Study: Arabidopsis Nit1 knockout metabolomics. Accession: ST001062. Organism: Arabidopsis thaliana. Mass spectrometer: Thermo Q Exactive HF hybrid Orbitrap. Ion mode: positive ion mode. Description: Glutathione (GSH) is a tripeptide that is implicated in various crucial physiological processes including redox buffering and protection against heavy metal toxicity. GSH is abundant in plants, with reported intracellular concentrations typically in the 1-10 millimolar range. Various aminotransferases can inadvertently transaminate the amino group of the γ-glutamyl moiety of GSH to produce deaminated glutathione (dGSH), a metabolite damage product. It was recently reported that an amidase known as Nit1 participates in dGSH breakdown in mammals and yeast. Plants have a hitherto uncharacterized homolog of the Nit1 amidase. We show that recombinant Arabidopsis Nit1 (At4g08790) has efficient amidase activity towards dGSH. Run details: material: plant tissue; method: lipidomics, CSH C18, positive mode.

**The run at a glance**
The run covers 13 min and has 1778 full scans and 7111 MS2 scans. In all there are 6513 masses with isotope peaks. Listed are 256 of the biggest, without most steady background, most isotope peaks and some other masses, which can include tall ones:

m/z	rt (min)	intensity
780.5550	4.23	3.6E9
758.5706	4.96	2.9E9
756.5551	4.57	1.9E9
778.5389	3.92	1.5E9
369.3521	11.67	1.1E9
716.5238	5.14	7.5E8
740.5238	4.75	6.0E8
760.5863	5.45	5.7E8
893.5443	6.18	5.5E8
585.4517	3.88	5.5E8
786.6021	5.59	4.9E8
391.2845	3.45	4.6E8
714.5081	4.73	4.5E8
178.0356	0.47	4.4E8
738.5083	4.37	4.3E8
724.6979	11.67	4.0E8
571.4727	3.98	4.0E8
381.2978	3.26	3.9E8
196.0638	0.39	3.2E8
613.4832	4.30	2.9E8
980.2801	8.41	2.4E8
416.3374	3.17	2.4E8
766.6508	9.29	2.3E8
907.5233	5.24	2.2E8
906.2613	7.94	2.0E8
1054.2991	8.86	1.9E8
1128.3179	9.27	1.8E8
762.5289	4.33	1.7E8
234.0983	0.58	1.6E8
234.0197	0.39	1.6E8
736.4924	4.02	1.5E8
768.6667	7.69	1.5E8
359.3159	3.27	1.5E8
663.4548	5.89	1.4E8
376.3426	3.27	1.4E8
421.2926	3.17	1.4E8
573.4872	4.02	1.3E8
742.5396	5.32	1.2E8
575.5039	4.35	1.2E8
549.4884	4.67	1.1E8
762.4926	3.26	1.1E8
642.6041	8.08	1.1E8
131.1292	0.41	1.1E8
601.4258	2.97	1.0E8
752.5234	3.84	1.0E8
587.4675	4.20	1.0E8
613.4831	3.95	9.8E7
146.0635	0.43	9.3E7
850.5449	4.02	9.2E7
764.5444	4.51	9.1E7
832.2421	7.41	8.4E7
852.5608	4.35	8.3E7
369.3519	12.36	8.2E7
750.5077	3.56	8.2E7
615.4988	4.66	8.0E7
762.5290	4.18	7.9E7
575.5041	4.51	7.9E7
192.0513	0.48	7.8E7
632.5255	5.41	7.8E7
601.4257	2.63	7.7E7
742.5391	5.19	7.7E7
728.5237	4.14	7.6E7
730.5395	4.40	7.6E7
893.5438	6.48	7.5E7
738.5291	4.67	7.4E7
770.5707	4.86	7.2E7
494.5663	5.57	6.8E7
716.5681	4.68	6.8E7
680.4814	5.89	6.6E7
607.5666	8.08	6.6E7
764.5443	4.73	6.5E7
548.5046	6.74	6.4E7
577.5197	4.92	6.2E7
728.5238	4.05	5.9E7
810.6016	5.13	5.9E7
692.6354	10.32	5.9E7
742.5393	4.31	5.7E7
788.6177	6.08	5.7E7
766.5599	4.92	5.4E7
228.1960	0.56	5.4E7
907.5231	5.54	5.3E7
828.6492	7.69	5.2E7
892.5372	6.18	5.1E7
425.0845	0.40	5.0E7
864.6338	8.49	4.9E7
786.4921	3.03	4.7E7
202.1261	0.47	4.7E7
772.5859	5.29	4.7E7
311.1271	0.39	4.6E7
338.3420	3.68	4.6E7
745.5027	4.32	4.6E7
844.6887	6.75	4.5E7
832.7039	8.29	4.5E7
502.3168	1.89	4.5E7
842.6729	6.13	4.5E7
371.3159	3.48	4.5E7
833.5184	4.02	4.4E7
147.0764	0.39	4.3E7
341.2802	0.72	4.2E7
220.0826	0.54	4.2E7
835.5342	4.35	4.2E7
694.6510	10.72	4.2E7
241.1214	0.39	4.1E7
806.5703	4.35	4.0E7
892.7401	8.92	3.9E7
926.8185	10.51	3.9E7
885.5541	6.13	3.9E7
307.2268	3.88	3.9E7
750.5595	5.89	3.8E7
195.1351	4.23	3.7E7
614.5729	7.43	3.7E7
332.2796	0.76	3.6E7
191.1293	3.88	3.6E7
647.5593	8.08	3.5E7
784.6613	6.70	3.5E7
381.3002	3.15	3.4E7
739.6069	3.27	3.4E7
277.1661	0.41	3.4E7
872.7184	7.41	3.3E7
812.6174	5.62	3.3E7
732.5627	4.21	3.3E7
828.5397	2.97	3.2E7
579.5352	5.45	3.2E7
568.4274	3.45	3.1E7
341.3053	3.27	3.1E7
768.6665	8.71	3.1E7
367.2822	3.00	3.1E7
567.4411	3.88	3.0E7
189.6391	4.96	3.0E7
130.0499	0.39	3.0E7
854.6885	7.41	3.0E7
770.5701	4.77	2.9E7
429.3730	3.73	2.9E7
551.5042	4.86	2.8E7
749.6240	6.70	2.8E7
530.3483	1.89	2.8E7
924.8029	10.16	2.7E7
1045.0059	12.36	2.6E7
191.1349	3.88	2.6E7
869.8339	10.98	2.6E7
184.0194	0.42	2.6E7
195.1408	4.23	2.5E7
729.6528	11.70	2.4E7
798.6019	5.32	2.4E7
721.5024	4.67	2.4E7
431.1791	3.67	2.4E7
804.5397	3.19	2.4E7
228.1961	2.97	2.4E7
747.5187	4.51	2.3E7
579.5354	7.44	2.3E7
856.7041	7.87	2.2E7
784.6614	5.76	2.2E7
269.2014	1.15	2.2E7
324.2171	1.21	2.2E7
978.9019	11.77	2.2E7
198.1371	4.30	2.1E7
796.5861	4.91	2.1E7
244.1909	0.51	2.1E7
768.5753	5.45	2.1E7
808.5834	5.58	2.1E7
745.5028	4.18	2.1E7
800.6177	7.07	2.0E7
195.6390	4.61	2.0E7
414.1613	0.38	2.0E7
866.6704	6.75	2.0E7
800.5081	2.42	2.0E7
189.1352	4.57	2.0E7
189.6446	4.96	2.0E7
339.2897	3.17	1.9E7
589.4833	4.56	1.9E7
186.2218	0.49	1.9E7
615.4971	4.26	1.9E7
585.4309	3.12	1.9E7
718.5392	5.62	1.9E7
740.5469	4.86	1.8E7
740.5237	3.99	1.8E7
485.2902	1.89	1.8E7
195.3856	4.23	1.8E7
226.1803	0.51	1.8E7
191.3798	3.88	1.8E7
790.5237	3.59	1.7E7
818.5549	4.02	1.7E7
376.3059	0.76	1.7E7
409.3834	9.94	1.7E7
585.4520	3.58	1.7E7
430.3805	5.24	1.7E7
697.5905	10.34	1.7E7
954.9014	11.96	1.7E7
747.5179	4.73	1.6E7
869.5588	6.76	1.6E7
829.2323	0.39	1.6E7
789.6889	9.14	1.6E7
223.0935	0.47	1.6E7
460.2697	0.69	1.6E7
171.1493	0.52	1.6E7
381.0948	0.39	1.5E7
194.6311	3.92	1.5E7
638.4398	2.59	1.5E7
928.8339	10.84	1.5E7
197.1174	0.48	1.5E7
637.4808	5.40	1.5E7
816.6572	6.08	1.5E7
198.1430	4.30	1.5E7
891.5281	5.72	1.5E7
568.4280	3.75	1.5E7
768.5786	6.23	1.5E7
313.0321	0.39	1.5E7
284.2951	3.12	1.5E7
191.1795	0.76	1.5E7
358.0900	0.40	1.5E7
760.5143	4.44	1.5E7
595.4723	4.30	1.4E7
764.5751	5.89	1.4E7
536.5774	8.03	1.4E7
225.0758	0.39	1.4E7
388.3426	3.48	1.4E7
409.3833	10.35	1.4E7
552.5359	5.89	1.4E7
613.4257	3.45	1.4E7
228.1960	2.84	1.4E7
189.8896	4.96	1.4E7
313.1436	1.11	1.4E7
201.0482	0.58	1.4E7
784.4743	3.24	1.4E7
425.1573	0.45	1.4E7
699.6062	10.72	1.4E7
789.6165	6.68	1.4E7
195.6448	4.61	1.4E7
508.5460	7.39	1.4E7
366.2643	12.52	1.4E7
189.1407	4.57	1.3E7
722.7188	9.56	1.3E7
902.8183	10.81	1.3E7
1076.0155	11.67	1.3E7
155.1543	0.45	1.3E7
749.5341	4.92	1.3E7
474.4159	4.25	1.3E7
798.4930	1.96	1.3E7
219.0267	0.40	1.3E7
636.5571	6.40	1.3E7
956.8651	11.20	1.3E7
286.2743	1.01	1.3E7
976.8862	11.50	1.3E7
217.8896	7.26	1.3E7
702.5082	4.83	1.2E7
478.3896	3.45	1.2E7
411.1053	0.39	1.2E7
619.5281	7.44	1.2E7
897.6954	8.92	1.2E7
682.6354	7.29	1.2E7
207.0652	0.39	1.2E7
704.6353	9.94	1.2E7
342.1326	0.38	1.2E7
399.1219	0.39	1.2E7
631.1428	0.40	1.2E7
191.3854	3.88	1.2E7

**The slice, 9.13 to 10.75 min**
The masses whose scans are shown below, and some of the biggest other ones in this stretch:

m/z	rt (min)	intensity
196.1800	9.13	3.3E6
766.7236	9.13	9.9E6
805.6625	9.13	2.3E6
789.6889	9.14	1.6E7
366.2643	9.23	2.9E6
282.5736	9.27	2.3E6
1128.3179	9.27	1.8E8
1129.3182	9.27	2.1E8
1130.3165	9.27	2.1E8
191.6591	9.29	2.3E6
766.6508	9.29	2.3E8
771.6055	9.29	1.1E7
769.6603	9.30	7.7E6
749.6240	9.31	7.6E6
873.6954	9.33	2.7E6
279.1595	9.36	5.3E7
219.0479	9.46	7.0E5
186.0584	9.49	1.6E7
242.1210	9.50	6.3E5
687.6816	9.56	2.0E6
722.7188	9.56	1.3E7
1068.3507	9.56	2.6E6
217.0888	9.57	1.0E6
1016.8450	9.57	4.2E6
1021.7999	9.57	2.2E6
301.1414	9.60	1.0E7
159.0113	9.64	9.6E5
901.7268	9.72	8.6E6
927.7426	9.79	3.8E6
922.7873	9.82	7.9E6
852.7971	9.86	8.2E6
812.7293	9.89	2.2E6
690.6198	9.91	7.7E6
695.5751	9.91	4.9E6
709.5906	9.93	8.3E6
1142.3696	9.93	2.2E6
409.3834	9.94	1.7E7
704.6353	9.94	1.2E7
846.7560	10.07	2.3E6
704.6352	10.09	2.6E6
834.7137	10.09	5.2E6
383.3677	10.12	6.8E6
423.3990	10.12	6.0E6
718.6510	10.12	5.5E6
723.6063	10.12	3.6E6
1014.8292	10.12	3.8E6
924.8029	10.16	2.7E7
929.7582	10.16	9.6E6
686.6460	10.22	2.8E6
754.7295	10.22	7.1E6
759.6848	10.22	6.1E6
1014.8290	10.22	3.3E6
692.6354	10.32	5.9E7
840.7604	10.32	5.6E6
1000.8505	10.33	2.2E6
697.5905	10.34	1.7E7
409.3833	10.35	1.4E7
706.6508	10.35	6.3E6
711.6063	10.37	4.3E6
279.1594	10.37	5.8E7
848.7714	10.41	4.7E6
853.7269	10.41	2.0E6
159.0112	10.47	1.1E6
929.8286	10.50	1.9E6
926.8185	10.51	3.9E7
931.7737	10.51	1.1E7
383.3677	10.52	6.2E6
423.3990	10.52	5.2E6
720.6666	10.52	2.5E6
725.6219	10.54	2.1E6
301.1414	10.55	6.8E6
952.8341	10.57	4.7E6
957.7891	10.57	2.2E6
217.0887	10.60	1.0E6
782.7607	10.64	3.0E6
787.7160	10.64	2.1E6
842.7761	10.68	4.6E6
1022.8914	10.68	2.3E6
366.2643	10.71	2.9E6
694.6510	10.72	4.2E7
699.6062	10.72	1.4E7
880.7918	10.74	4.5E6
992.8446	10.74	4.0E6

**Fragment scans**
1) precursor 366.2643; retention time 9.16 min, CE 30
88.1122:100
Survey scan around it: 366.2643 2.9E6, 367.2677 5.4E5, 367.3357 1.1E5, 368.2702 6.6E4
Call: Tentative composition C21H36NO4+.
Peak formulas, by exact mass: m/z 88.1122 C5H14N+

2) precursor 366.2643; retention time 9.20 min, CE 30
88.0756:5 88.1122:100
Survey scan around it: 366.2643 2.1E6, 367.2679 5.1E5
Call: Composition C21H36NO4+; not identified further. A better scan would help confirm this.
Peak formulas, by exact mass: m/z 88.0756 C4H10NO+; m/z 88.1122 C5H14N+

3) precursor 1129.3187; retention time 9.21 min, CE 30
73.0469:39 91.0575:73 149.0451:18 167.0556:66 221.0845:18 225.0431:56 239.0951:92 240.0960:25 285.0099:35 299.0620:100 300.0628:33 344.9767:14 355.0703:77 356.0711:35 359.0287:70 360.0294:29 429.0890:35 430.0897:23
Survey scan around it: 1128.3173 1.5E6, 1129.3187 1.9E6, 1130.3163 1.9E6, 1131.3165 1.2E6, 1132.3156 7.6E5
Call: Likely siloxane background ion.

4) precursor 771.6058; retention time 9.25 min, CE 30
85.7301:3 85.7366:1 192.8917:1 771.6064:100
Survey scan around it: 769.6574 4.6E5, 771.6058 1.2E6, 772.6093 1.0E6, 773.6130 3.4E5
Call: Tentative composition C53H80NaO2+. Another ion of the same compound would help confirm this.

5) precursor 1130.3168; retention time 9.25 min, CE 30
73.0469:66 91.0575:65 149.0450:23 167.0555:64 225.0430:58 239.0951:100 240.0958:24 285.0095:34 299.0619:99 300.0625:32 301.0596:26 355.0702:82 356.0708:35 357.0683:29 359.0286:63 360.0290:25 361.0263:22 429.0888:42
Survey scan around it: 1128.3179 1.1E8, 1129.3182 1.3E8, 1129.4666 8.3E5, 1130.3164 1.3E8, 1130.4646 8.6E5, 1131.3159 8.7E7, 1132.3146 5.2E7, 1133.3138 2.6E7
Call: Likely siloxane background ion.

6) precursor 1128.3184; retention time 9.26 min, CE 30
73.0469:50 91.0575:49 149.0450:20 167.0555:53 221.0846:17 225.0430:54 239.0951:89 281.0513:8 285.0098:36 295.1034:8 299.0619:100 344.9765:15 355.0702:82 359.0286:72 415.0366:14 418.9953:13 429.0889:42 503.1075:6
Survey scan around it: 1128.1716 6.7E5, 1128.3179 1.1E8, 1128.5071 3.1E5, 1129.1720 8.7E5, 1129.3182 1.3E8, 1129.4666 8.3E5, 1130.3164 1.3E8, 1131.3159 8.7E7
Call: Likely siloxane background ion.

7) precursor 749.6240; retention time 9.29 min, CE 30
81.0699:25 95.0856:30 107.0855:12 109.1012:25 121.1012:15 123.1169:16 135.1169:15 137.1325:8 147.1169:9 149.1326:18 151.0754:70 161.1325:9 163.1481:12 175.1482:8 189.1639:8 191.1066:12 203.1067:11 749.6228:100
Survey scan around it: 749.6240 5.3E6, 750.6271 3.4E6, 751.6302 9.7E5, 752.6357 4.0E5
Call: Tentative composition C53H81O2+.
Possible structures for C53H80O2 [M+H]+ (probability): Plastoquinone, CC(C)=CCCC(C)=CCCC(C)=CCCC(C)=CCCC(C)=CCCC(C)=CCCC(C)=CCCC(C)=CCCC(C)=CCC1=CC(=O)C(C)=C(C)C1=O 0.23; CC(C)=CCCC(C)=CCCC(C)=CCCC(C)=CCCC(C)=CCCC=C(C)CCC(C)=CCCC(C)=CCCC(C)=CCC1=CC(=O)C(C)=C(C)C1=O 0.04; something else 0.73
Peak formulas, by exact mass: m/z 81.0699 C6H9+; m/z 95.0856 C7H11+; m/z 107.0855 C8H11+; m/z 109.1012 C8H13+; m/z 121.1012 C9H13+; m/z 123.1169 C9H15+; m/z 135.1169 C10H15+; m/z 137.1325 C10H17+; m/z 147.1169 C11H15+; m/z 149.1326 C11H17+; m/z 151.0754 C9H11O2+; m/z 161.1325 C12H17+; m/z 163.1481 C12H19+; m/z 175.1482 C13H19+; m/z 189.1639 C14H21+; m/z 191.1066 C12H15O2+; m/z 203.1067 C13H15O2+; m/z 749.6228 precursor

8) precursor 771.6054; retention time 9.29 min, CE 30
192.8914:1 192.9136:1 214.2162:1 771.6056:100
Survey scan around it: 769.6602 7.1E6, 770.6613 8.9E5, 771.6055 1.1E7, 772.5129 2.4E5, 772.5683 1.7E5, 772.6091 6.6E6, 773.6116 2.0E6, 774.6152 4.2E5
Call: Tentative composition C53H80NaO2+. Another ion of the same compound would help confirm this.

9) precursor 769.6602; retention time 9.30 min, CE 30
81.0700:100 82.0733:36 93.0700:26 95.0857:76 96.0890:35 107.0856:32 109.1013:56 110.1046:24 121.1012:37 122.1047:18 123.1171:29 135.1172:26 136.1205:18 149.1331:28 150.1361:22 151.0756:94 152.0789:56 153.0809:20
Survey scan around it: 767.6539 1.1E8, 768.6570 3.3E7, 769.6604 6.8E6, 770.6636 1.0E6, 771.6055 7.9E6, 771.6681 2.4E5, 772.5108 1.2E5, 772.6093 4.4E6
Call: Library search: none. No confident formula. Fragments with one fitting formula: 151.0756 C9H11O2+, 149.1331 C11H17+, 135.1172 C10H15+, 123.1171 C9H15+, 121.1012 C9H13+, 109.1013 C8H13+, 107.0856 C8H11+, 95.0857 C7H11+, 93.0700 C7H9+, 81.0700 C6H9+.

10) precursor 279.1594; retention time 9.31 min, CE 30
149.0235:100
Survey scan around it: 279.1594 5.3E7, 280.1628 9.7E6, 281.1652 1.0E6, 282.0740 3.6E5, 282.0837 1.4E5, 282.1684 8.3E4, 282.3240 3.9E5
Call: [M+H]+ of C16H22O4; a weak lead is Dibutyl phthalate, CCCCOC(=O)c1ccccc1C(=O)OCCCC or something close to it.
Possible structures for C16H22O4 [M+H]+ (probability): Dibutyl phthalate, CCCCOC(=O)c1ccccc1C(=O)OCCCC 0.44; Diisobutyl phthalate, CC(C)COC(=O)c1ccccc1C(=O)OCC(C)C 0.07; Octyl hydrogen phthalate, CCCCCCCCOC(=O)c1ccccc1C(=O)O 0.05; Butyl isobutyl phthalate, CCCCOC(=O)c1ccccc1C(=O)OCC(C)C 0.03; something else 0.41
Peak formulas, by exact mass: m/z 149.0235 C8H5O3+ (C8H18O lost)

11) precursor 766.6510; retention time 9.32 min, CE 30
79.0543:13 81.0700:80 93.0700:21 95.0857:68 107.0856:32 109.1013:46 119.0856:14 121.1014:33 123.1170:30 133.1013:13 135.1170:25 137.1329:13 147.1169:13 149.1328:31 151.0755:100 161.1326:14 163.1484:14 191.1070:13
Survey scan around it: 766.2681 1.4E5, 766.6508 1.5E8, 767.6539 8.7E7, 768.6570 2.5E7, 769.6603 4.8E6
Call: [M+NH4]+ of C53H80O2; best candidate, uncertain: Plastoquinone, CC(C)=CCCC(C)=CCCC(C)=CCCC(C)=CCCC(C)=CCCC(C)=CCCC(C)=CCCC(C)=CCCC(C)=CCC1=CC(=O)C(C)=C(C)C1=O. Class: Prenol lipids.
Possible structures for C53H80O2 [M+NH4]+ (probability): Plastoquinone, CC(C)=CCCC(C)=CCCC(C)=CCCC(C)=CCCC(C)=CCCC(C)=CCCC(C)=CCCC(C)=CCCC(C)=CCC1=CC(=O)C(C)=C(C)C1=O 0.67; something else 0.33
Peak formulas, by exact mass: m/z 79.0543 C6H7+; m/z 81.0700 C6H9+; m/z 93.0700 C7H9+; m/z 95.0857 C7H11+; m/z 107.0856 C8H11+; m/z 109.1013 C8H13+; m/z 119.0856 C9H11+; m/z 121.1014 C9H13+; m/z 123.1170 C9H15+; m/z 133.1013 C10H13+; m/z 135.1170 C10H15+; m/z 137.1329 C10H17+; m/z 147.1169 C11H15+; m/z 149.1328 C11H17+; m/z 151.0755 C9H11O2+; m/z 161.1326 C12H17+; m/z 163.1484 C12H19+; m/z 191.1070 C12H15O2+

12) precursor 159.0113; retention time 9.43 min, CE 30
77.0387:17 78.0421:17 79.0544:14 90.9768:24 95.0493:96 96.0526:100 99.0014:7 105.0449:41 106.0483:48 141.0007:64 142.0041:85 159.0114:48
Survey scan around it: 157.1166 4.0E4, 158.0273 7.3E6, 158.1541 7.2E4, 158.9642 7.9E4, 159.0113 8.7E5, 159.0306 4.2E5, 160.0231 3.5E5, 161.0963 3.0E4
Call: Composition C6H7O3S+; not identified further. Much of the strong signal is not assigned to this ion.

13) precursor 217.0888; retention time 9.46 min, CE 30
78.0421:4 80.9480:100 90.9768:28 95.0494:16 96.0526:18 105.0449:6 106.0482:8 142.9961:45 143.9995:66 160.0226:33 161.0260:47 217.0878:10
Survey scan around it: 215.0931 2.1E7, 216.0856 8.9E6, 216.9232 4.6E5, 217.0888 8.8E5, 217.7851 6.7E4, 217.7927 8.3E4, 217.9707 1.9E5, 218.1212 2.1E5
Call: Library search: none. No confident formula. Precursor loses C4H8 to 161.0260. Fragments with one fitting formula: 95.0494 C6H7O+.

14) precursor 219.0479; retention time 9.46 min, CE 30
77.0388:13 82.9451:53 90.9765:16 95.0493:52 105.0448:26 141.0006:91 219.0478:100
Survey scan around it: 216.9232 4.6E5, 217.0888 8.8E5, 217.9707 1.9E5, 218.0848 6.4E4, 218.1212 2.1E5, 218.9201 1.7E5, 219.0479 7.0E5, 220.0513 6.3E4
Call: Likely Diphenylsulfone, O=S(=O)(c1ccccc1)c1ccccc1 or a close isomer (C12H10O2S, [M+H]+). Class: Benzene and substituted derivatives.
Possible structures for C12H10O2S [M+H]+ (probability): Diphenylsulfone, O=S(=O)(c1ccccc1)c1ccccc1 0.45; something else 0.55
Peak formulas, by exact mass: m/z 77.0388 C6H5+ (C6H6O2S lost); m/z 95.0493 C6H7O+ (C6H4OS lost); m/z 141.0006 C6H5O2S+ (C6H6 lost); m/z 219.0478 precursor

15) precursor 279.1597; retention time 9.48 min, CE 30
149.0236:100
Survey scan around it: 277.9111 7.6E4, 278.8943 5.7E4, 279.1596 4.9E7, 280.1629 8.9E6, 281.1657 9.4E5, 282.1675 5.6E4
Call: [M+H]+ of C16H22O4; a weak lead is Dibutyl phthalate, CCCCOC(=O)c1ccccc1C(=O)OCCCC or something close to it. Class: Benzene and substituted derivatives.
Possible structures for C16H22O4 [M+H]+ (probability): Dibutyl phthalate, CCCCOC(=O)c1ccccc1C(=O)OCCCC 0.44; Diisobutyl phthalate, CC(C)COC(=O)c1ccccc1C(=O)OCC(C)C 0.07; Octyl hydrogen phthalate, CCCCCCCCOC(=O)c1ccccc1C(=O)O 0.05; something else 0.44
Peak formulas, by exact mass: m/z 149.0236 C8H5O3+ (C8H18O lost)

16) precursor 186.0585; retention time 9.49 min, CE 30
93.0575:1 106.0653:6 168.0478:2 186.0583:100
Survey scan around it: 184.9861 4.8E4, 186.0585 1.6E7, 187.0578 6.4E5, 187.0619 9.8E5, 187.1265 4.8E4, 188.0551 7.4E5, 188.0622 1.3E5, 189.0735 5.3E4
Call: Tentative composition C8H12NO2S+. This spectrum alone may not be enough to confirm it.
Peak formulas, by exact mass: m/z 93.0575 C6H7N+•; m/z 106.0653 C7H8N+ (CH4O2S lost); m/z 168.0478 C8H10NOS+ (H2O lost); m/z 186.0583 precursor

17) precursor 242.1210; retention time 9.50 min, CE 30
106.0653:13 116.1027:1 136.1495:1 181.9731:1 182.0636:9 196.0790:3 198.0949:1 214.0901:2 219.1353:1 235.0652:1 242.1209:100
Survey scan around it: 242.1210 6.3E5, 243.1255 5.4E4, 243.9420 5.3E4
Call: Tentative composition C12H20NO2S+. This spectrum alone may not be enough to confirm it.
Peak formulas, by exact mass: m/z 106.0653 C7H8N+ (C5H12O2S lost); m/z 182.0636 C9H12NOS+ (C3H8O lost); m/z 196.0790 C10H14NOS+ (C2H6O lost); m/z 198.0949 C10H16NOS+ (C2H4O lost); m/z 214.0901 C10H16NO2S+ (C2H4 lost); m/z 242.1209 precursor

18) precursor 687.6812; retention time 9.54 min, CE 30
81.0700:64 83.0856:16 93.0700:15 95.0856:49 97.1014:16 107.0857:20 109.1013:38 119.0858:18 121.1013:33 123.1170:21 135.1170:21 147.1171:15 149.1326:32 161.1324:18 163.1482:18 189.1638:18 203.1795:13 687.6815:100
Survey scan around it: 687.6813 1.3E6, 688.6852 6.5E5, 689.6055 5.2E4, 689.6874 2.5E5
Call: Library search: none. Candidate ion formulas, none certain: C50H87+, score 0.89. The first would be C50H86 as [M+H]+. Assuming C50H87+: fragments: 203.1795 C15H23+, 189.1638 C14H21+, 163.1482 C12H19+, 161.1324 C12H17+, 149.1326 C11H17+, 147.1171 C11H15+, 135.1170 C10H15+, 123.1170 C9H15+, 121.1013 C9H13+, 119.0858 C9H11+, 109.1013 C8H13+, 107.0857 C8H11+, 97.1014 C7H13+, 95.0856 C7H11+, 93.0700 C7H9+, 83.0856 C6H11+, 81.0700 C6H9+.

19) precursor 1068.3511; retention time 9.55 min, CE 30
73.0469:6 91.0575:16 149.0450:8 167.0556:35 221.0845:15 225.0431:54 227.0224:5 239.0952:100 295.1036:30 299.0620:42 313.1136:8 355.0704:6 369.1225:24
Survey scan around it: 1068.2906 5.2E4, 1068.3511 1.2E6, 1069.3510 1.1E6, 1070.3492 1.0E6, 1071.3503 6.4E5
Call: Likely siloxane background ion.

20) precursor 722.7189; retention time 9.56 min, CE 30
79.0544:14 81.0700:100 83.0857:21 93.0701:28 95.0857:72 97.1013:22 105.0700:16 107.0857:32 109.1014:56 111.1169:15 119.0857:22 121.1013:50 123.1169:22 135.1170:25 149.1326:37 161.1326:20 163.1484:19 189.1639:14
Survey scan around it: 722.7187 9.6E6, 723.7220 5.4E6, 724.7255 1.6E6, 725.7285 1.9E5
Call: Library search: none. Candidate ion formulas, none certain: C50H92NO+, score 0.89. The first would be C50H88O as [M+NH4]+. Assuming C50H92NO+: assigned ions: 189.1639 C14H21+, 163.1484 C12H19+, 161.1326 C12H17+, 149.1326 C11H17+, 135.1170 C10H15+, 123.1169 C9H15+, 121.1013 C9H13+, 119.0857 C9H11+, 111.1169 C8H15+, 109.1014 C8H13+, 107.0857 C8H11+, 105.0700 C8H9+, 97.1013 C7H13+, 95.0857 C7H11+, 93.0701 C7H9+, 83.0857 C6H11+, 81.0700 C6H9+, 79.0544 C6H7+.

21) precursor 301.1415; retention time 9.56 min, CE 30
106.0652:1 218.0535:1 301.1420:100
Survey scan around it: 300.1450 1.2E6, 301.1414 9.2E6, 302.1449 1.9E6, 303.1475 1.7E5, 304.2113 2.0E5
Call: Composition C16H22NaO4+; not identified further. A better scan would help confirm this.

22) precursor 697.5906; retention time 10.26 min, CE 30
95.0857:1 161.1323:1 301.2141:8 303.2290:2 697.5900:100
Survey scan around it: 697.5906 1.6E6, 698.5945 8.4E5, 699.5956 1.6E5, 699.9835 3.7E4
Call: Probably CE 20:3, C47H78O2, as [M+Na]+. Another ion of the same compound would help confirm this.
Peak formulas, by exact mass: m/z 95.0857 C7H11+; m/z 161.1323 C12H17+; m/z 301.2141 C18H30NaO2+; m/z 303.2290 C18H32NaO2+; m/z 697.5900 precursor

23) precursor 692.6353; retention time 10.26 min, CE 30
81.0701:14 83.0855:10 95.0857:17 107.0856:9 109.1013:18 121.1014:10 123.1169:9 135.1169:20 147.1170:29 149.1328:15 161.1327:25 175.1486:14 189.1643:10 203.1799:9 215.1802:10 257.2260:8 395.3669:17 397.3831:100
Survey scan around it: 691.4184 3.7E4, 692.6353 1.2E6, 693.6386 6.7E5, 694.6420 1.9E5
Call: Comes out with scan 22, and together they fit one molecule, C47H78O2, as [M+Na]+ there and [M+NH4]+ here. That would make the ion C47H82NO2+.
Possible structures for C47H78O2 [M+NH4]+ (probability): CCCCCC=CCC=CCC=CCCCCC(=O)OC1CCC2(C)C(=CCC3C2CCC2(C)C(C(C)CCC(CC)C(C)C)CCC32)C1 0.48; something else 0.52
Peak formulas, by exact mass: m/z 81.0701 C6H9+; m/z 83.0855 C6H11+; m/z 95.0857 C7H11+; m/z 107.0856 C8H11+; m/z 109.1013 C8H13+; m/z 121.1014 C9H13+; m/z 123.1169 C9H15+; m/z 135.1169 C10H15+; m/z 147.1170 C11H15+; m/z 149.1328 C11H17+; m/z 161.1327 C12H17+; m/z 175.1486 C13H19+; m/z 189.1643 C14H21+; m/z 203.1799 C15H23+; m/z 215.1802 C16H23+; m/z 257.2260 C19H29+; m/z 395.3669 C29H47+; m/z 397.3831 C29H49+

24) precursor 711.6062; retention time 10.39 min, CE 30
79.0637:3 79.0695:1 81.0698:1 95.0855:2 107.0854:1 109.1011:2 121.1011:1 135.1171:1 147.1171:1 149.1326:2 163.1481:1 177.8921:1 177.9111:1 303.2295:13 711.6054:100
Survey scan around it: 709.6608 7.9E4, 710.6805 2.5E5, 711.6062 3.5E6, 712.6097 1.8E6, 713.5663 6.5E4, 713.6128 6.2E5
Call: Ion C48H80NaO2+, likely [M+Na]+ of C48H80O2; structure open. Another ion of the same compound would help confirm this.
Peak formulas, by exact mass: m/z 81.0698 C6H9+; m/z 95.0855 C7H11+; m/z 107.0854 C8H11+; m/z 109.1011 C8H13+; m/z 121.1011 C9H13+; m/z 135.1171 C10H15+; m/z 147.1171 C11H15+; m/z 149.1326 C11H17+; m/z 163.1481 C12H19+; m/z 303.2295 C18H32NaO2+; m/z 711.6054 precursor

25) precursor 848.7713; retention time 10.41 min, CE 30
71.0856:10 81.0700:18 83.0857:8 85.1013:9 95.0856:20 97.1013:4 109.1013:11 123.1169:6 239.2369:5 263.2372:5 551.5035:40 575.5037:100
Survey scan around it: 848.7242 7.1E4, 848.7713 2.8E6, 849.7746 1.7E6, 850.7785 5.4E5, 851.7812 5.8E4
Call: triacylglycerol; TG 50:2; C53H98O6; [M+NH4]+. Sum composition; the individual chains are not resolved.
Peak formulas, by exact mass: m/z 71.0856 C5H11+; m/z 81.0700 C6H9+; m/z 83.0857 C6H11+; m/z 85.1013 C6H13+; m/z 95.0856 C7H11+; m/z 97.1013 C7H13+; m/z 109.1013 C8H13+; m/z 123.1169 C9H15+; m/z 239.2369 C16H31O+; m/z 263.2372 C18H31O+; m/z 551.5035 C35H67O4+; m/z 575.5037 C37H67O4+

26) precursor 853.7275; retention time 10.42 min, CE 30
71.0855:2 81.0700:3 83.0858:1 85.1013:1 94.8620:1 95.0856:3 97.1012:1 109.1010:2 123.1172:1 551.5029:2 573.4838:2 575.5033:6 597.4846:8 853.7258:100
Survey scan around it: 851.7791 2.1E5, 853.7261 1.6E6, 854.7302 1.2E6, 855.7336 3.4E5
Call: Elutes with scan 25, and the two masses fit one molecule, C53H98O6, as [M+NH4]+ there and [M+Na]+ here. The ion is then C53H98NaO6+.
Peak formulas, by exact mass: m/z 71.0855 C5H11+; m/z 81.0700 C6H9+; m/z 83.0858 C6H11+; m/z 85.1013 C6H13+; m/z 95.0856 C7H11+; m/z 97.1012 C7H13+; m/z 109.1010 C8H13+; m/z 123.1172 C9H15+; m/z 597.4846 C37H66NaO4+; m/z 853.7258 precursor

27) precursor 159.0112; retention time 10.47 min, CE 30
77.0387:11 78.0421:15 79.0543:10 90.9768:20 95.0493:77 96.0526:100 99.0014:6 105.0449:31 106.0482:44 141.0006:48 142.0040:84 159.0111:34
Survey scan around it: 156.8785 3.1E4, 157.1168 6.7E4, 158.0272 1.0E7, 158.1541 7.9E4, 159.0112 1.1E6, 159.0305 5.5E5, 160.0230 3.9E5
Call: Composition C6H7O3S+; not identified further. Much of the strong signal is not assigned to this ion.

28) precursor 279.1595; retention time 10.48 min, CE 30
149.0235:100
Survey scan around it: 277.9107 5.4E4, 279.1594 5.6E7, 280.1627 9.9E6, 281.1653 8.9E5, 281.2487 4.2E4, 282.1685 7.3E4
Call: [M+H]+ of C16H22O4; a weak lead is Dibutyl phthalate, CCCCOC(=O)c1ccccc1C(=O)OCCCC or something close to it. Class: Benzene and substituted derivatives.
Possible structures for C16H22O4 [M+H]+ (probability): Dibutyl phthalate, CCCCOC(=O)c1ccccc1C(=O)OCCCC 0.44; Diisobutyl phthalate, CC(C)COC(=O)c1ccccc1C(=O)OCC(C)C 0.06; Octyl hydrogen phthalate, CCCCCCCCOC(=O)c1ccccc1C(=O)O 0.05; something else 0.45
Peak formulas, by exact mass: m/z 149.0235 C8H5O3+ (C8H18O lost)

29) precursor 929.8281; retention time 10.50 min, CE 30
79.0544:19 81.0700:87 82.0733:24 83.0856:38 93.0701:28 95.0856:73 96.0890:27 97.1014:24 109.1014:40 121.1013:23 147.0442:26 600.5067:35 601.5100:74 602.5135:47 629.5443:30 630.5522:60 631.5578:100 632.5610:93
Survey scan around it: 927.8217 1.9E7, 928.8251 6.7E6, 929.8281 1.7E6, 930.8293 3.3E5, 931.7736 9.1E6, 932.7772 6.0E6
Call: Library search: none. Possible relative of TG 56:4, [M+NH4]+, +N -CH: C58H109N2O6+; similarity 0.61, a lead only. No confident formula. Fragments with one fitting formula: 121.1013 C9H13+, 109.1014 C8H13+, 97.1014 C7H13+, 95.0856 C7H11+, 93.0701 C7H9+, 83.0856 C6H11+, 81.0700 C6H9+, 79.0544 C6H7+.

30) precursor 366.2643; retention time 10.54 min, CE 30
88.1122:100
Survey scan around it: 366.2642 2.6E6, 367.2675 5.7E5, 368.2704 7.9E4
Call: Tentative composition C21H36NO4+.
Peak formulas, by exact mass: m/z 88.1122 C5H14N+

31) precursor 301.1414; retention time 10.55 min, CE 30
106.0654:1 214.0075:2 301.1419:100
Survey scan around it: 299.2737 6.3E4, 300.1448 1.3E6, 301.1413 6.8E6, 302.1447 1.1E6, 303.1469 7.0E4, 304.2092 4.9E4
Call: Composition C16H22NaO4+; not identified further. A better scan would help confirm this.

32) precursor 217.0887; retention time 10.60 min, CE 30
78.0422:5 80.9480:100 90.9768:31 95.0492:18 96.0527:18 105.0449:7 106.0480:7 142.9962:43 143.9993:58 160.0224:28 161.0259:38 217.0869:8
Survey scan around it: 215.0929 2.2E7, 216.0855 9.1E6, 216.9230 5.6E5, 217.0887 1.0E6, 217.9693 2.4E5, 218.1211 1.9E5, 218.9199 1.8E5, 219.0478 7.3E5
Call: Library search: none. No confident formula. Precursor loses C4H8 to 161.0259. Fragments with one fitting formula: 95.0492 C6H7O+.

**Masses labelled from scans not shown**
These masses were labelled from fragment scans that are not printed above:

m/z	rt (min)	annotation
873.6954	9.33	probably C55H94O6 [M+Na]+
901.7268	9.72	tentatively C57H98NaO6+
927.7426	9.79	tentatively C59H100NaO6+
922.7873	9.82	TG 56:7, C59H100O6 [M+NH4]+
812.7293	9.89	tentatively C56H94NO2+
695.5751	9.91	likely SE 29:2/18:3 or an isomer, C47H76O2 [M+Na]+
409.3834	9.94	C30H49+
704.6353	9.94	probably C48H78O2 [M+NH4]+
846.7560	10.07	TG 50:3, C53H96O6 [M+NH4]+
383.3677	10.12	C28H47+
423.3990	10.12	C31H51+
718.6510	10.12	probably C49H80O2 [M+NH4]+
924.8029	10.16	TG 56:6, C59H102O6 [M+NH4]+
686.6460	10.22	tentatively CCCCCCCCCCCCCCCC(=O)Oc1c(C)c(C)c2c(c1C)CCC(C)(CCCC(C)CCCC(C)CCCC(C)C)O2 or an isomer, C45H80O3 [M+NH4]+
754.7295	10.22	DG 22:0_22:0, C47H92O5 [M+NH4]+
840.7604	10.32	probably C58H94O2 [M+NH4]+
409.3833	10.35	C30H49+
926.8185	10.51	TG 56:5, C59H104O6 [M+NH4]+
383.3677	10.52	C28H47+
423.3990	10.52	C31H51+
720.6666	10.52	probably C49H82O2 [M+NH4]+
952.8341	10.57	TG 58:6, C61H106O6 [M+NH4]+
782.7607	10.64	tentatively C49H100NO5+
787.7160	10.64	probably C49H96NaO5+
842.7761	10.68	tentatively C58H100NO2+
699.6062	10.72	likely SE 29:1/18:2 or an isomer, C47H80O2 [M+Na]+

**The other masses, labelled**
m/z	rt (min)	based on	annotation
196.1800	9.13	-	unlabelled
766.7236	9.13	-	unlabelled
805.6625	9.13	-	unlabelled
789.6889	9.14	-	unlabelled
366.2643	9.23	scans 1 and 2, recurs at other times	tentatively C21H36NO4+ (perhaps background, or a peak's tail)
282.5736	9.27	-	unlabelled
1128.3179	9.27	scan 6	probably a siloxane background ion
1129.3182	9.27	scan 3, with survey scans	probably an isotope peak of 1128.3179
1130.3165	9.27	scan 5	probably a siloxane background ion
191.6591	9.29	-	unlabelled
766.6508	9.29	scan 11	tentatively Plastoquinone, C53H80O2 [M+NH4]+
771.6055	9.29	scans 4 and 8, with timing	probably [M+Na]+ of the molecule that gives 766.6508 (tentatively Plastoquinone)
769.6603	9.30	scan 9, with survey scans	probably an isotope peak of 766.6508
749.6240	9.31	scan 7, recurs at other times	tentatively C53H81O2+ (perhaps background, or a peak's tail)
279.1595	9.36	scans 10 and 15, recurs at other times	tentatively Dibutyl phthalate or an isomer, C16H22O4 [M+H]+, usually a lab contaminant (perhaps background, or a peak's tail)
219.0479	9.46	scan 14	likely Diphenylsulfone or an isomer, C12H10O2S [M+H]+, usually a lab contaminant
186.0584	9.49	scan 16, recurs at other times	tentatively C8H12NO2S+ (perhaps background, or a peak's tail)
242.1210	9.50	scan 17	tentatively C12H20NO2S+
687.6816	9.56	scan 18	unlabelled
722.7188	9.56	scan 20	unlabelled
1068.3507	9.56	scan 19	probably a siloxane background ion
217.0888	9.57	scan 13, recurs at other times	unlabelled (perhaps background, or a peak's tail)
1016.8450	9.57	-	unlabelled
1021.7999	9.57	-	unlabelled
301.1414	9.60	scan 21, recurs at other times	probably C16H22NaO4+ (perhaps background, or a peak's tail)
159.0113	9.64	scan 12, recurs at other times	probably C6H7O3S+ (the spectrum may be mixed) (perhaps background, or a peak's tail)
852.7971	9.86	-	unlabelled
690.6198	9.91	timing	probably [M+NH4]+ of the molecule that gives 695.5751 (likely SE 29:2/18:3 or an isomer)
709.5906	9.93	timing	probably [M+Na]+ of the molecule that gives 704.6353 (C48H78O2)
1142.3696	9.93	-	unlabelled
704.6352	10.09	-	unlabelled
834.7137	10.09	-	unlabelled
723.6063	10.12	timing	probably [M+Na]+ of the molecule that gives 718.6510 (C49H80O2)
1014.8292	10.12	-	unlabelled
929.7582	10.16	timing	probably [M+Na]+ of the molecule that gives 924.8029 (TG 56:6)
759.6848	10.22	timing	probably [M+Na]+ of the molecule that gives 754.7295 (DG 22:0_22:0)
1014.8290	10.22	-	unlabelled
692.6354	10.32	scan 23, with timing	probably [M+NH4]+ of the molecule that gives 697.5905 (likely CE 20:3)
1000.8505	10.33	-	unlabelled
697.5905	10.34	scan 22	likely CE 20:3, C47H78O2 [M+Na]+
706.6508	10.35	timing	probably [M+NH4]+ of the molecule that gives 711.6063 (C48H80O2)
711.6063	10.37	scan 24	probably C48H80O2 [M+Na]+
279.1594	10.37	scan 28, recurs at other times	tentatively Dibutyl phthalate or an isomer, C16H22O4 [M+H]+, usually a lab contaminant (perhaps background, or a peak's tail)
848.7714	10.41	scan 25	TG 50:2, C53H98O6 [M+NH4]+
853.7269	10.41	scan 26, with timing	probably [M+Na]+ of the molecule that gives 848.7714 (TG 50:2)
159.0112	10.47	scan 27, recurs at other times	probably C6H7O3S+ (the spectrum may be mixed) (perhaps background, or a peak's tail)
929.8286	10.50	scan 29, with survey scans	probably an isotope peak of 926.8185
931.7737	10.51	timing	probably [M+Na]+ of the molecule that gives 926.8185 (TG 56:5)
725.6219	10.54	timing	probably [M+Na]+ of the molecule that gives 720.6666 (C49H82O2)
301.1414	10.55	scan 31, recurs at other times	probably C16H22NaO4+ (perhaps background, or a peak's tail)
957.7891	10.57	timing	probably [M+Na]+ of the molecule that gives 952.8341 (TG 58:6)
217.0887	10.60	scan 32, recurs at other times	unlabelled (perhaps background, or a peak's tail)
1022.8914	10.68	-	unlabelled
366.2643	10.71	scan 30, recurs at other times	tentatively C21H36NO4+ (perhaps background, or a peak's tail)
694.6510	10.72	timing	probably [M+NH4]+ of the molecule that gives 699.6062 (likely SE 29:1/18:2 or an isomer)
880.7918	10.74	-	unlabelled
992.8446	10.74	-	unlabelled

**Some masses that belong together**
- At 9.29 min, 2 masses probably come from one molecule, tentatively Plastoquinone (C53H80O2): 766.6508 [M+NH4]+ and 771.6055 [M+Na]+.
- At 9.91 min, 2 masses probably come from one molecule, likely SE 29:2/18:3 or an isomer (C47H76O2): 695.5751 [M+Na]+ and 690.6198 [M+NH4]+.
- At 9.94 min, 2 masses probably come from one molecule, C48H78O2: 704.6353 [M+NH4]+ and 709.5906 [M+Na]+.
- At 10.12 min, 2 masses probably come from one molecule, C49H80O2: 718.6510 [M+NH4]+ and 723.6063 [M+Na]+.
- At 10.16 min, 2 masses probably come from one molecule, TG 56:6 (C59H102O6): 924.8029 [M+NH4]+ and 929.7582 [M+Na]+.
- At 10.22 min, 2 masses probably come from one molecule, DG 22:0_22:0 (C47H92O5): 754.7295 [M+NH4]+ and 759.6848 [M+Na]+.
- At 10.34 min, 2 masses probably come from one molecule, likely CE 20:3 (C47H78O2): 697.5905 [M+Na]+ and 692.6354 [M+NH4]+.
- At 10.37 min, 2 masses probably come from one molecule, C48H80O2: 711.6063 [M+Na]+ and 706.6508 [M+NH4]+.
- At 10.41 min, 2 masses probably come from one molecule, TG 50:2 (C53H98O6): 848.7714 [M+NH4]+ and 853.7269 [M+Na]+.
- At 10.51 min, 2 masses probably come from one molecule, TG 56:5 (C59H104O6): 926.8185 [M+NH4]+ and 931.7737 [M+Na]+.
- At 10.52 min, 2 masses probably come from one molecule, C49H82O2: 720.6666 [M+NH4]+ and 725.6219 [M+Na]+.
- At 10.57 min, 2 masses probably come from one molecule, TG 58:6 (C61H106O6): 952.8341 [M+NH4]+ and 957.7891 [M+Na]+.
- At 10.72 min, 2 masses probably come from one molecule, likely SE 29:1/18:2 or an isomer (C47H80O2): 699.6062 [M+Na]+ and 694.6510 [M+NH4]+.